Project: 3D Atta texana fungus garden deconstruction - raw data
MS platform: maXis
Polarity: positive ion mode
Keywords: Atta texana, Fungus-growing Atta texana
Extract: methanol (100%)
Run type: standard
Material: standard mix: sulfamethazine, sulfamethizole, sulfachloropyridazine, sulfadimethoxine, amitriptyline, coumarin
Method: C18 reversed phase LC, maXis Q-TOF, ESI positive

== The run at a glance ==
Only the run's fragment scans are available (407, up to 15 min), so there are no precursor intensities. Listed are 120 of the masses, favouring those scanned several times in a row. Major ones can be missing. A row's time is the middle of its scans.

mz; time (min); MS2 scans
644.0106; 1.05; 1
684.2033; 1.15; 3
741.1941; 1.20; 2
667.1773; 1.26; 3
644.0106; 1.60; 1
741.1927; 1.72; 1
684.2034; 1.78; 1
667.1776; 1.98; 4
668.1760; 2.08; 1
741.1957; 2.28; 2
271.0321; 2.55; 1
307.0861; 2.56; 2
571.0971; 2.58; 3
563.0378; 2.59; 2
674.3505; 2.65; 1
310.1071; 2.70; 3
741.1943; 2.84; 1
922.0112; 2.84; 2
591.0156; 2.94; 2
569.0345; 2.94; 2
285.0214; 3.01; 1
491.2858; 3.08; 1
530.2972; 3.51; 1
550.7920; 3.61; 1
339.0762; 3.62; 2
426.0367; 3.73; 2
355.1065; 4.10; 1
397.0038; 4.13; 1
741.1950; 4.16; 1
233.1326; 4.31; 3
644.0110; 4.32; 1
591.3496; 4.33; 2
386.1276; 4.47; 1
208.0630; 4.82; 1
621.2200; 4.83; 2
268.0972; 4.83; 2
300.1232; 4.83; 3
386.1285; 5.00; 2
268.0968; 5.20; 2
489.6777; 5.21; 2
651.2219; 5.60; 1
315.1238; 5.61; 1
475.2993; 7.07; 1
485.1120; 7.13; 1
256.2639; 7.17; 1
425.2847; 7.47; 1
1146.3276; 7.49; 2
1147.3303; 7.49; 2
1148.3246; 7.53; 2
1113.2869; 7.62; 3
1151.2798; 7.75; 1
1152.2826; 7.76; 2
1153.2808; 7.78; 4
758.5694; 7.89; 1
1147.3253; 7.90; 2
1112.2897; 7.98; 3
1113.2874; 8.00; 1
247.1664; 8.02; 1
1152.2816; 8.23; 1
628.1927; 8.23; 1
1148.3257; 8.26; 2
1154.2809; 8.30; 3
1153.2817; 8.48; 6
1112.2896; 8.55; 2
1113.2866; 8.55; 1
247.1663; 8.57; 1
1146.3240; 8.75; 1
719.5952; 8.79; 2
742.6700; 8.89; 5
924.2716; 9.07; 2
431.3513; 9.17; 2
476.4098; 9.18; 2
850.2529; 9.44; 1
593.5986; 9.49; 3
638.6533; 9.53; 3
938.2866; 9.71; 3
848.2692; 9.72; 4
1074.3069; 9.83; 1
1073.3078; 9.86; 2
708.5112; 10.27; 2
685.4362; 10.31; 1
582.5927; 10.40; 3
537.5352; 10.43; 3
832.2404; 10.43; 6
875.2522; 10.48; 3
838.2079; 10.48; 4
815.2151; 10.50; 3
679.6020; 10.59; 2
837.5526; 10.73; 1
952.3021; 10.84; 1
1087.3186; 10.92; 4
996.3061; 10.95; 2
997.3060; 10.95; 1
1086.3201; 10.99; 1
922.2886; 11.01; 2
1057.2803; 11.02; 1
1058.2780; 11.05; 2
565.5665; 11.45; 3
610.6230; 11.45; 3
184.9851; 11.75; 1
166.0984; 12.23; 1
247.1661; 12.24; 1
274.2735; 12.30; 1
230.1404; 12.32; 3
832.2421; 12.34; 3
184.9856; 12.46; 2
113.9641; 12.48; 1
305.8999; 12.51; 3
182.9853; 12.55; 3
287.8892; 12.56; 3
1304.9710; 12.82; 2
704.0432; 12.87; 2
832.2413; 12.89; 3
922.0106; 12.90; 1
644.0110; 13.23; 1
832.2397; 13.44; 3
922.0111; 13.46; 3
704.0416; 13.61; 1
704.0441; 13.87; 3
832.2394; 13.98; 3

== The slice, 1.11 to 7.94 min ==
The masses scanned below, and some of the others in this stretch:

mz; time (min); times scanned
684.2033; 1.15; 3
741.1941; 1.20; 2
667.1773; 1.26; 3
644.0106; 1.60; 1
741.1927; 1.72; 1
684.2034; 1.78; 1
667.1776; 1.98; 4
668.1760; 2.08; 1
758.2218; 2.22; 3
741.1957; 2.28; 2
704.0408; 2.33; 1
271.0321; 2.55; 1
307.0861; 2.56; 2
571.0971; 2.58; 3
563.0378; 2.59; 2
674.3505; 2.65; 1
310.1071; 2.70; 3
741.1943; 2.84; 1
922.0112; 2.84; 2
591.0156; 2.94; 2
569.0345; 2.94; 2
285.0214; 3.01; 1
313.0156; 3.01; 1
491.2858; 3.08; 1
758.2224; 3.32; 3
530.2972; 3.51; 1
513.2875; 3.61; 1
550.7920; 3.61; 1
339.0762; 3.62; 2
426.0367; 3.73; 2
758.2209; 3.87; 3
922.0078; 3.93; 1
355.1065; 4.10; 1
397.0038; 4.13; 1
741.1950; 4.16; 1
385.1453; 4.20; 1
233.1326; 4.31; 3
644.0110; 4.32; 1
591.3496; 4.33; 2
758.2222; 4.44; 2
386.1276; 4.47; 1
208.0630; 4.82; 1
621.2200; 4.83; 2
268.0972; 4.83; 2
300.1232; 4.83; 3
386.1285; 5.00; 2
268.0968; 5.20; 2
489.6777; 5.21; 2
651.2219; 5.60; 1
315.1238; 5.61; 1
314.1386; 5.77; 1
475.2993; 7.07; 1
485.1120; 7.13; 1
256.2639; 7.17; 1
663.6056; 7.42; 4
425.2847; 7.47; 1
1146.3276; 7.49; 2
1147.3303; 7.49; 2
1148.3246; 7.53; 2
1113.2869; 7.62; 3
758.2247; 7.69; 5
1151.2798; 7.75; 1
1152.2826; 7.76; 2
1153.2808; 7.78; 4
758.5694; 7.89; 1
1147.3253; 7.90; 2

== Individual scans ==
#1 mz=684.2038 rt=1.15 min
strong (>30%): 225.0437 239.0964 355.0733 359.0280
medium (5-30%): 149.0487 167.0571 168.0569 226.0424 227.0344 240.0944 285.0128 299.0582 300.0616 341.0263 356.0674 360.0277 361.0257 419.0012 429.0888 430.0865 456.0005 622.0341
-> Likely siloxane background ion.

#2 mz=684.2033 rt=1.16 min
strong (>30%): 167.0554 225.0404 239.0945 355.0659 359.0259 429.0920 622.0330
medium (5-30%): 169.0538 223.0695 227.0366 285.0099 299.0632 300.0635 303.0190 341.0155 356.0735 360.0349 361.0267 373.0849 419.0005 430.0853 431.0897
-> Likely siloxane background ion.

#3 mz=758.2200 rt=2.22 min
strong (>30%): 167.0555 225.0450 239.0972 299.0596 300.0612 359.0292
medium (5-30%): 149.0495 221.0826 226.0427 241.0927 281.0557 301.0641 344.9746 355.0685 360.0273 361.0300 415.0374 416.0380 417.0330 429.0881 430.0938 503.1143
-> Likely siloxane background ion.

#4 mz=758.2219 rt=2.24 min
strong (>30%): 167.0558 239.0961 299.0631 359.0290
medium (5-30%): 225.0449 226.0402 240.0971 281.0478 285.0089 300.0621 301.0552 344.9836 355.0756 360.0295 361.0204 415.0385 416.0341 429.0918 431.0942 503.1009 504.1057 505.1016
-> Likely siloxane background ion.

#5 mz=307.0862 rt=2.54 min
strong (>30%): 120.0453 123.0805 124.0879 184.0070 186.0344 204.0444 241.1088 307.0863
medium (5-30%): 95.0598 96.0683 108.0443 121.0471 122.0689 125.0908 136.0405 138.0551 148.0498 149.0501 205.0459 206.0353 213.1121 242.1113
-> [M+H]+ of C13H14N4O3S, probably Cc1cc(C)nc(NS(=O)(=O)c2ccc(NC=O)cc2)n1.
Assigned peaks:
- 95.0598 C5H7N2+
- 108.0443 C6H6NO+
- 120.0453 C7H6NO+ (piece *c1ccc(NC=O)cc1)
- 123.0805 C8H11O+
- 138.0551 C7H8NO2+
- 148.0498 C7H6N3O+
- 184.0070 C7H6NO3S+ (piece *S(=O)(=O)c1ccc(NC=O)cc1)
- 186.0344 C8H10O3S+•
- 204.0444 C6H10N3O3S+
- 241.1088 C13H13N4O+ (H2O2S lost)
- 307.0863 C13H15N4O3S+ precursor
Structure candidates for C13H14N4O3S [M+H]+, most likely first:
- Cc1cc(C)nc(NS(=O)(=O)c2ccc(NC=O)cc2)n1 72%
- other 28%

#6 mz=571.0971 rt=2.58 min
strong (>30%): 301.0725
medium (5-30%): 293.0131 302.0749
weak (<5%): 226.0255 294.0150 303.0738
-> Tentative formulas, best first: C29H19N2O11+ 0.10.

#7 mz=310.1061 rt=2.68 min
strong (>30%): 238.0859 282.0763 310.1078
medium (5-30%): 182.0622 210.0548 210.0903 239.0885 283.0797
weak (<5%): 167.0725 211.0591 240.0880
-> Tentative composition C18H16NO4+.
Assigned peaks:
- 210.0548 C13H8NO2+
- 210.0903 C14H12NO+
- 238.0859 C15H12NO2+ (C3H4O2 lost)
- 282.0763 C16H12NO4+ (C2H4 lost)
- 310.1078 C18H16NO4+ precursor

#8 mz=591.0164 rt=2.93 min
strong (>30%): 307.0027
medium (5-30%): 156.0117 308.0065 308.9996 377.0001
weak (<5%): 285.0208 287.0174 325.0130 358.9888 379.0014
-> The ion is C20H18Cl2N8NaO4S2+.

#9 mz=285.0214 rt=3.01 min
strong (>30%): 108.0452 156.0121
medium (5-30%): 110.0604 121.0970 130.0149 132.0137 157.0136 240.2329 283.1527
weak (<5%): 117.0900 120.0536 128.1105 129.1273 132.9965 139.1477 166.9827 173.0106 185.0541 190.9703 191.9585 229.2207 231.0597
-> Tentatively Sulfaclozine, Nc1ccc(S(=O)(=O)Nc2cncc(Cl)n2)cc1 (C10H9ClN4O2S, [M+H]+). This scan alone may not settle the call.
Assigned peaks:
- 108.0452 C6H6NO+
- 110.0604 C6H8NO+
- 156.0121 C6H6NO2S+
Structure candidates for C10H9ClN4O2S [M+H]+, most likely first:
- Sulfaclozine, Nc1ccc(S(=O)(=O)Nc2cncc(Cl)n2)cc1 53%
- Sulfachloropyridazine, Nc1ccc(S(=O)(=O)Nc2ccc(Cl)nn2)cc1 34%
- other 13%

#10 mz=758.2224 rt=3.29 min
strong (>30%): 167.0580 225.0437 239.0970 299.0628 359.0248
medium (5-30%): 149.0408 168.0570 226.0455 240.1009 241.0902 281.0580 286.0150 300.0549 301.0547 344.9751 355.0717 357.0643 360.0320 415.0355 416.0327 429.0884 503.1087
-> Likely siloxane background ion.

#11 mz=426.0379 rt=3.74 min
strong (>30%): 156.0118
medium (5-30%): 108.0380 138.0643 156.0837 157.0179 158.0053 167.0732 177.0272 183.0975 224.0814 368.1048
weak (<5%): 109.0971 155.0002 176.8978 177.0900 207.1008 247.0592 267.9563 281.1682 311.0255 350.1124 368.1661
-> Ion C15H16N5O4S3+, likely [M+H]+ of C15H15N5O4S3; structure open. This scan alone may not settle the call.
Assigned peaks:
- 156.0118 C6H6NO2S+
- 177.0900 C11H13O2+
- 207.1008 C12H15O3+
- 311.0255 C11H11N4O3S2+
Structure candidates for C15H15N5O4S3 [M+H]+, most likely first:
- Cc1nnc(NS(=O)(=O)c2ccc(NS(=O)(=O)c3ccc(N)cc3)cc2)s1 (in silico) 20%
- other 80%

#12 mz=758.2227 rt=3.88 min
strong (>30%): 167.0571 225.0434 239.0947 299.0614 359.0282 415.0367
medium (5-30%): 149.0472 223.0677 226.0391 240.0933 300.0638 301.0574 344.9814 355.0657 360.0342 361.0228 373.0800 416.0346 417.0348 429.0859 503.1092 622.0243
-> Likely siloxane background ion.

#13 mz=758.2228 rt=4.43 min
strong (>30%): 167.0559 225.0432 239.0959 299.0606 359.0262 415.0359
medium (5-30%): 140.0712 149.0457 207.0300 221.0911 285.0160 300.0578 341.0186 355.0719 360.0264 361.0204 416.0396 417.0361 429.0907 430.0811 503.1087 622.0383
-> Likely siloxane background ion. This scan alone may not settle the call.

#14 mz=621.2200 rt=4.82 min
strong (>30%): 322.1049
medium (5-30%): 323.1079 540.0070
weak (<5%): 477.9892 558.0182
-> Tentative composition C34H34N2NaO8+.
Assigned peaks:
- 322.1049 C17H17NNaO4+

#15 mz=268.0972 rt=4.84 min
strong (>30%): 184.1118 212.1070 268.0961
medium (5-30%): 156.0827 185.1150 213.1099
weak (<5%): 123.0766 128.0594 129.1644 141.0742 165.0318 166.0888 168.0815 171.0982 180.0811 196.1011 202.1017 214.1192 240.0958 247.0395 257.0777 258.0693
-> Tentative composition C16H14NO3+. This scan alone may not settle the call.
Assigned peaks:
- 168.0815 C12H10N+
- 184.1118 C13H14N+ (C3O3 lost)
- 212.1070 C14H14NO+ (C2O2 lost)
- 268.0961 C16H14NO3+ precursor

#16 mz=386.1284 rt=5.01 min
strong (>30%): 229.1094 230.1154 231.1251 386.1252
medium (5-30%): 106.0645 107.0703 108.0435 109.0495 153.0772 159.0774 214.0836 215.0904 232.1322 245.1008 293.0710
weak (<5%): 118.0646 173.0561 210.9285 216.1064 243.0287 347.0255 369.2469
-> Ion C18H20N5O3S+, likely [M+H]+ of C18H19N5O3S; structure open.
Assigned peaks:
- 106.0645 C7H8N+
- 107.0703 C4H11O3+
- 108.0435 C6H6NO+
- 118.0646 C8H8N+
- 153.0772 C6H9N4O+
- 231.1251 C14H17NO2+•
- 232.1322 C14H18NO2+
- 293.0710 C12H13N4O3S+ (C6H7N lost)
- 386.1252 C18H20N5O3S+ precursor

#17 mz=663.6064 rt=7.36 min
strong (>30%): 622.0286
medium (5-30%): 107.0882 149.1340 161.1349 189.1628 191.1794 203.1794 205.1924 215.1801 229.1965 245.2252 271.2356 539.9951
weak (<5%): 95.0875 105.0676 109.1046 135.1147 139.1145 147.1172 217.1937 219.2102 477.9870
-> Tentative composition C46H79O2+. Much of the strong signal is not assigned to this ion.

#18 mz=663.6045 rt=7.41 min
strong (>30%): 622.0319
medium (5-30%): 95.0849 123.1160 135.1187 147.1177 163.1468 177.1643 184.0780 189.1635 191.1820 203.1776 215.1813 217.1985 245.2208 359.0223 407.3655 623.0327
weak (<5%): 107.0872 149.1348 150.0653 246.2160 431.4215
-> Tentative composition C46H79O2+. This scan alone may not settle the call. Much of the strong signal is not assigned to this ion.

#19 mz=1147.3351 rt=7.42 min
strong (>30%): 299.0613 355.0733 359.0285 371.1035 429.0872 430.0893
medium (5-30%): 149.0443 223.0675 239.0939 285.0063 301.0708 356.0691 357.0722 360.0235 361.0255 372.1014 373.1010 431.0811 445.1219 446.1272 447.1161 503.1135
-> Likely siloxane background ion.

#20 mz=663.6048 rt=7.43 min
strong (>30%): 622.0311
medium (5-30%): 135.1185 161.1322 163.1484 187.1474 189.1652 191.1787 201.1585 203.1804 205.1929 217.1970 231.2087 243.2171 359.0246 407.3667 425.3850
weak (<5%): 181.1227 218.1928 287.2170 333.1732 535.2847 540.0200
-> Tentative composition C46H79O2+. Much of the strong signal is not assigned to this ion.

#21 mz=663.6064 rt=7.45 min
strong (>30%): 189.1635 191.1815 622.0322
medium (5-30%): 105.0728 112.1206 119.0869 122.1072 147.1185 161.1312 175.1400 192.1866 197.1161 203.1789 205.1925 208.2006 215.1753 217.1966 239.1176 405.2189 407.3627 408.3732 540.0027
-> Tentative composition C46H79O2+. Much of the strong signal is not assigned to this ion.

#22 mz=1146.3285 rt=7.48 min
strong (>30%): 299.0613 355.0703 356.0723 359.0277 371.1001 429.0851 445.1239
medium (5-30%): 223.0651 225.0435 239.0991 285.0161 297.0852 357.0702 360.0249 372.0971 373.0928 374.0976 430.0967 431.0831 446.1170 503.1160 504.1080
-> Likely siloxane background ion.

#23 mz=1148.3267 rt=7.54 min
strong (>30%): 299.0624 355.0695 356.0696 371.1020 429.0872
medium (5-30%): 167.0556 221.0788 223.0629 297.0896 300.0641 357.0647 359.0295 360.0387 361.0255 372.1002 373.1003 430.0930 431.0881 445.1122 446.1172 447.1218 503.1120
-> Likely siloxane background ion.

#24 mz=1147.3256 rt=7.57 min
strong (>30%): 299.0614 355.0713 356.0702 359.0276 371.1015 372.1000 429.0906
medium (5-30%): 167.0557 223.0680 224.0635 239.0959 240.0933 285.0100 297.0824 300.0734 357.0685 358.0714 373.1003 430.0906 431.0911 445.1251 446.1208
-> Likely siloxane background ion.

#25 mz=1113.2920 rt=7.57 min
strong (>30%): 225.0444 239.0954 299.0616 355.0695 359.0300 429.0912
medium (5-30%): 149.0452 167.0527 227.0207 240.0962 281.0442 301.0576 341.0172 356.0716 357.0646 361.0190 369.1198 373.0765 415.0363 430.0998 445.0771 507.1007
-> Likely siloxane background ion.

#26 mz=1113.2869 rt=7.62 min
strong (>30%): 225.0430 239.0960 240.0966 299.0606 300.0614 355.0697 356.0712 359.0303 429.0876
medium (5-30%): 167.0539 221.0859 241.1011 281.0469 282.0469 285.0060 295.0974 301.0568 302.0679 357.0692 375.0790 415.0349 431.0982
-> Likely siloxane background ion.

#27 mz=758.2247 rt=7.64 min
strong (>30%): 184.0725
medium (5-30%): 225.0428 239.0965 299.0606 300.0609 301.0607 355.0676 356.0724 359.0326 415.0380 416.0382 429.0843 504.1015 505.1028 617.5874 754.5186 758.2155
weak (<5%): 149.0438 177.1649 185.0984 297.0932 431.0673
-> Likely siloxane background ion. This scan alone may not settle the call.

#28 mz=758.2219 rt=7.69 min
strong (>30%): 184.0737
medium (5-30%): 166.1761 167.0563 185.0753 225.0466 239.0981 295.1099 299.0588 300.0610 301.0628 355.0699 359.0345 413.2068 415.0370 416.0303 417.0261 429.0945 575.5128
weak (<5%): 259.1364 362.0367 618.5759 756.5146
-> Likely siloxane background ion. This scan alone may not settle the call.

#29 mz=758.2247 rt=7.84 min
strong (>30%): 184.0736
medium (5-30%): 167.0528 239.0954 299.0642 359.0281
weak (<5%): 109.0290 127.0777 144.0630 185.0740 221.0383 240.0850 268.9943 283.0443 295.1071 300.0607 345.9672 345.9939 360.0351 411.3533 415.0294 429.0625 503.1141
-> Likely siloxane background ion. This scan alone may not settle the call.

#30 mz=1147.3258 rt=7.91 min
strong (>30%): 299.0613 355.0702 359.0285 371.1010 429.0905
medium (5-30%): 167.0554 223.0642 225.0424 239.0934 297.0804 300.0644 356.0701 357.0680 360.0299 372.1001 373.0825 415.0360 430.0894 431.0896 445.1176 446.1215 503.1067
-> Likely siloxane background ion.

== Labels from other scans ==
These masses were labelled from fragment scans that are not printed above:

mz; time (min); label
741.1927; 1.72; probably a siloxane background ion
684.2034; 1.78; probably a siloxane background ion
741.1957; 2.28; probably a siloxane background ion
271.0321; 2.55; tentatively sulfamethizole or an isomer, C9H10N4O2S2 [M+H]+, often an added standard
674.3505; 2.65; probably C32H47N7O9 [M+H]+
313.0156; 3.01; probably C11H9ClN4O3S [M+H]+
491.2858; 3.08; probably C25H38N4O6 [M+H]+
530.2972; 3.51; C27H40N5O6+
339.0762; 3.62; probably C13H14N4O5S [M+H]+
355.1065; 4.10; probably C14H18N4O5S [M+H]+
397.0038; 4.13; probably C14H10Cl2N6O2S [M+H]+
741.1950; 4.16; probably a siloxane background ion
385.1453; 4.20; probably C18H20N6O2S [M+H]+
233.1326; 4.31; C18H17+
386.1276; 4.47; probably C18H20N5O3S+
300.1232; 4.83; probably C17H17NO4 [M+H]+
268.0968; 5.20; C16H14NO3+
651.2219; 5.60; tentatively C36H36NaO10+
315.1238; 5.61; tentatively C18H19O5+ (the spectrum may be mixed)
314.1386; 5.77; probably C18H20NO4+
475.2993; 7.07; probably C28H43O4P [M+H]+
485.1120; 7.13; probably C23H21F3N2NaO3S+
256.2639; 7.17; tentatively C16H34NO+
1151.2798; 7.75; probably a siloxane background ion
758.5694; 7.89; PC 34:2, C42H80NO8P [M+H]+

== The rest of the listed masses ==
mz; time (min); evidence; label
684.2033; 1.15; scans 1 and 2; probably a siloxane background ion
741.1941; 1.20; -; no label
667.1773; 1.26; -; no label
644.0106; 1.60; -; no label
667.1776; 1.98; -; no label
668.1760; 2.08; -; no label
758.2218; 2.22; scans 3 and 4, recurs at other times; probably a siloxane background ion (perhaps background, or a peak's tail)
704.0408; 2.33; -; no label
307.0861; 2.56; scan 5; likely Cc1cc(C)nc(NS(=O)(=O)c2ccc(NC=O)cc2)n1, C13H14N4O3S [M+H]+
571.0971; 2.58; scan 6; no label
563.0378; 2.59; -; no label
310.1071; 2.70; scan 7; tentatively C18H16NO4+
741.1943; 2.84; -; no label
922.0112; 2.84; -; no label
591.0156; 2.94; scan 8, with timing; probably [2M+Na]+ of the molecule that gives 285.0214 (tentatively Sulfaclozine), often an added standard
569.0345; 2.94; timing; probably [2M+H]+ of the molecule that gives 285.0214 (tentatively Sulfaclozine), often an added standard
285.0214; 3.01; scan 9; tentatively Sulfaclozine, C10H9ClN4O2S [M+H]+, often an added standard
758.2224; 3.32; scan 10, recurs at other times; probably a siloxane background ion (perhaps background, or a peak's tail)
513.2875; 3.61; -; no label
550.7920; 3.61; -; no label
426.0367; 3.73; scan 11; probably C15H15N5O4S3 [M+H]+
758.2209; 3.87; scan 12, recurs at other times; probably a siloxane background ion (perhaps background, or a peak's tail)
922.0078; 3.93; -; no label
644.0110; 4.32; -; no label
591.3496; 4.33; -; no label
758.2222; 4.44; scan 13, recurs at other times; probably a siloxane background ion (perhaps background, or a peak's tail)
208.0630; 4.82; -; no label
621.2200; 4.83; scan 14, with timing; probably [2M+Na]+ of the molecule that gives 300.1232 (C17H17NO4)
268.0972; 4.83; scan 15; tentatively C16H14NO3+
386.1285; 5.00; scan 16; probably C18H19N5O3S [M+H]+
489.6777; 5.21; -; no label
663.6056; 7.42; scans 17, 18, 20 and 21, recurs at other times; tentatively C46H79O2+ (the spectrum may be mixed) (perhaps background, or a peak's tail)
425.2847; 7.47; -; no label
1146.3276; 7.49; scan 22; probably a siloxane background ion
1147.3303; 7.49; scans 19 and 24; probably a siloxane background ion
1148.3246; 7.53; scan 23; probably a siloxane background ion
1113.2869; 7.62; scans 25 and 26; probably a siloxane background ion
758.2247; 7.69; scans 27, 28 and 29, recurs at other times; probably a siloxane background ion (perhaps background, or a peak's tail)
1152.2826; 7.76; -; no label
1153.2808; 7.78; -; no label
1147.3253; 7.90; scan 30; probably a siloxane background ion

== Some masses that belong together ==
- At 3.01 min, 3 masses probably come from one molecule, tentatively Sulfaclozine (C10H9ClN4O2S), often an added standard: 285.0214 [M+H]+, 569.0345 [2M+H]+ and 591.0156 [2M+Na]+.
- At 4.83 min, 2 masses probably come from one molecule, C17H17NO4: 300.1232 [M+H]+ and 621.2200 [2M+Na]+.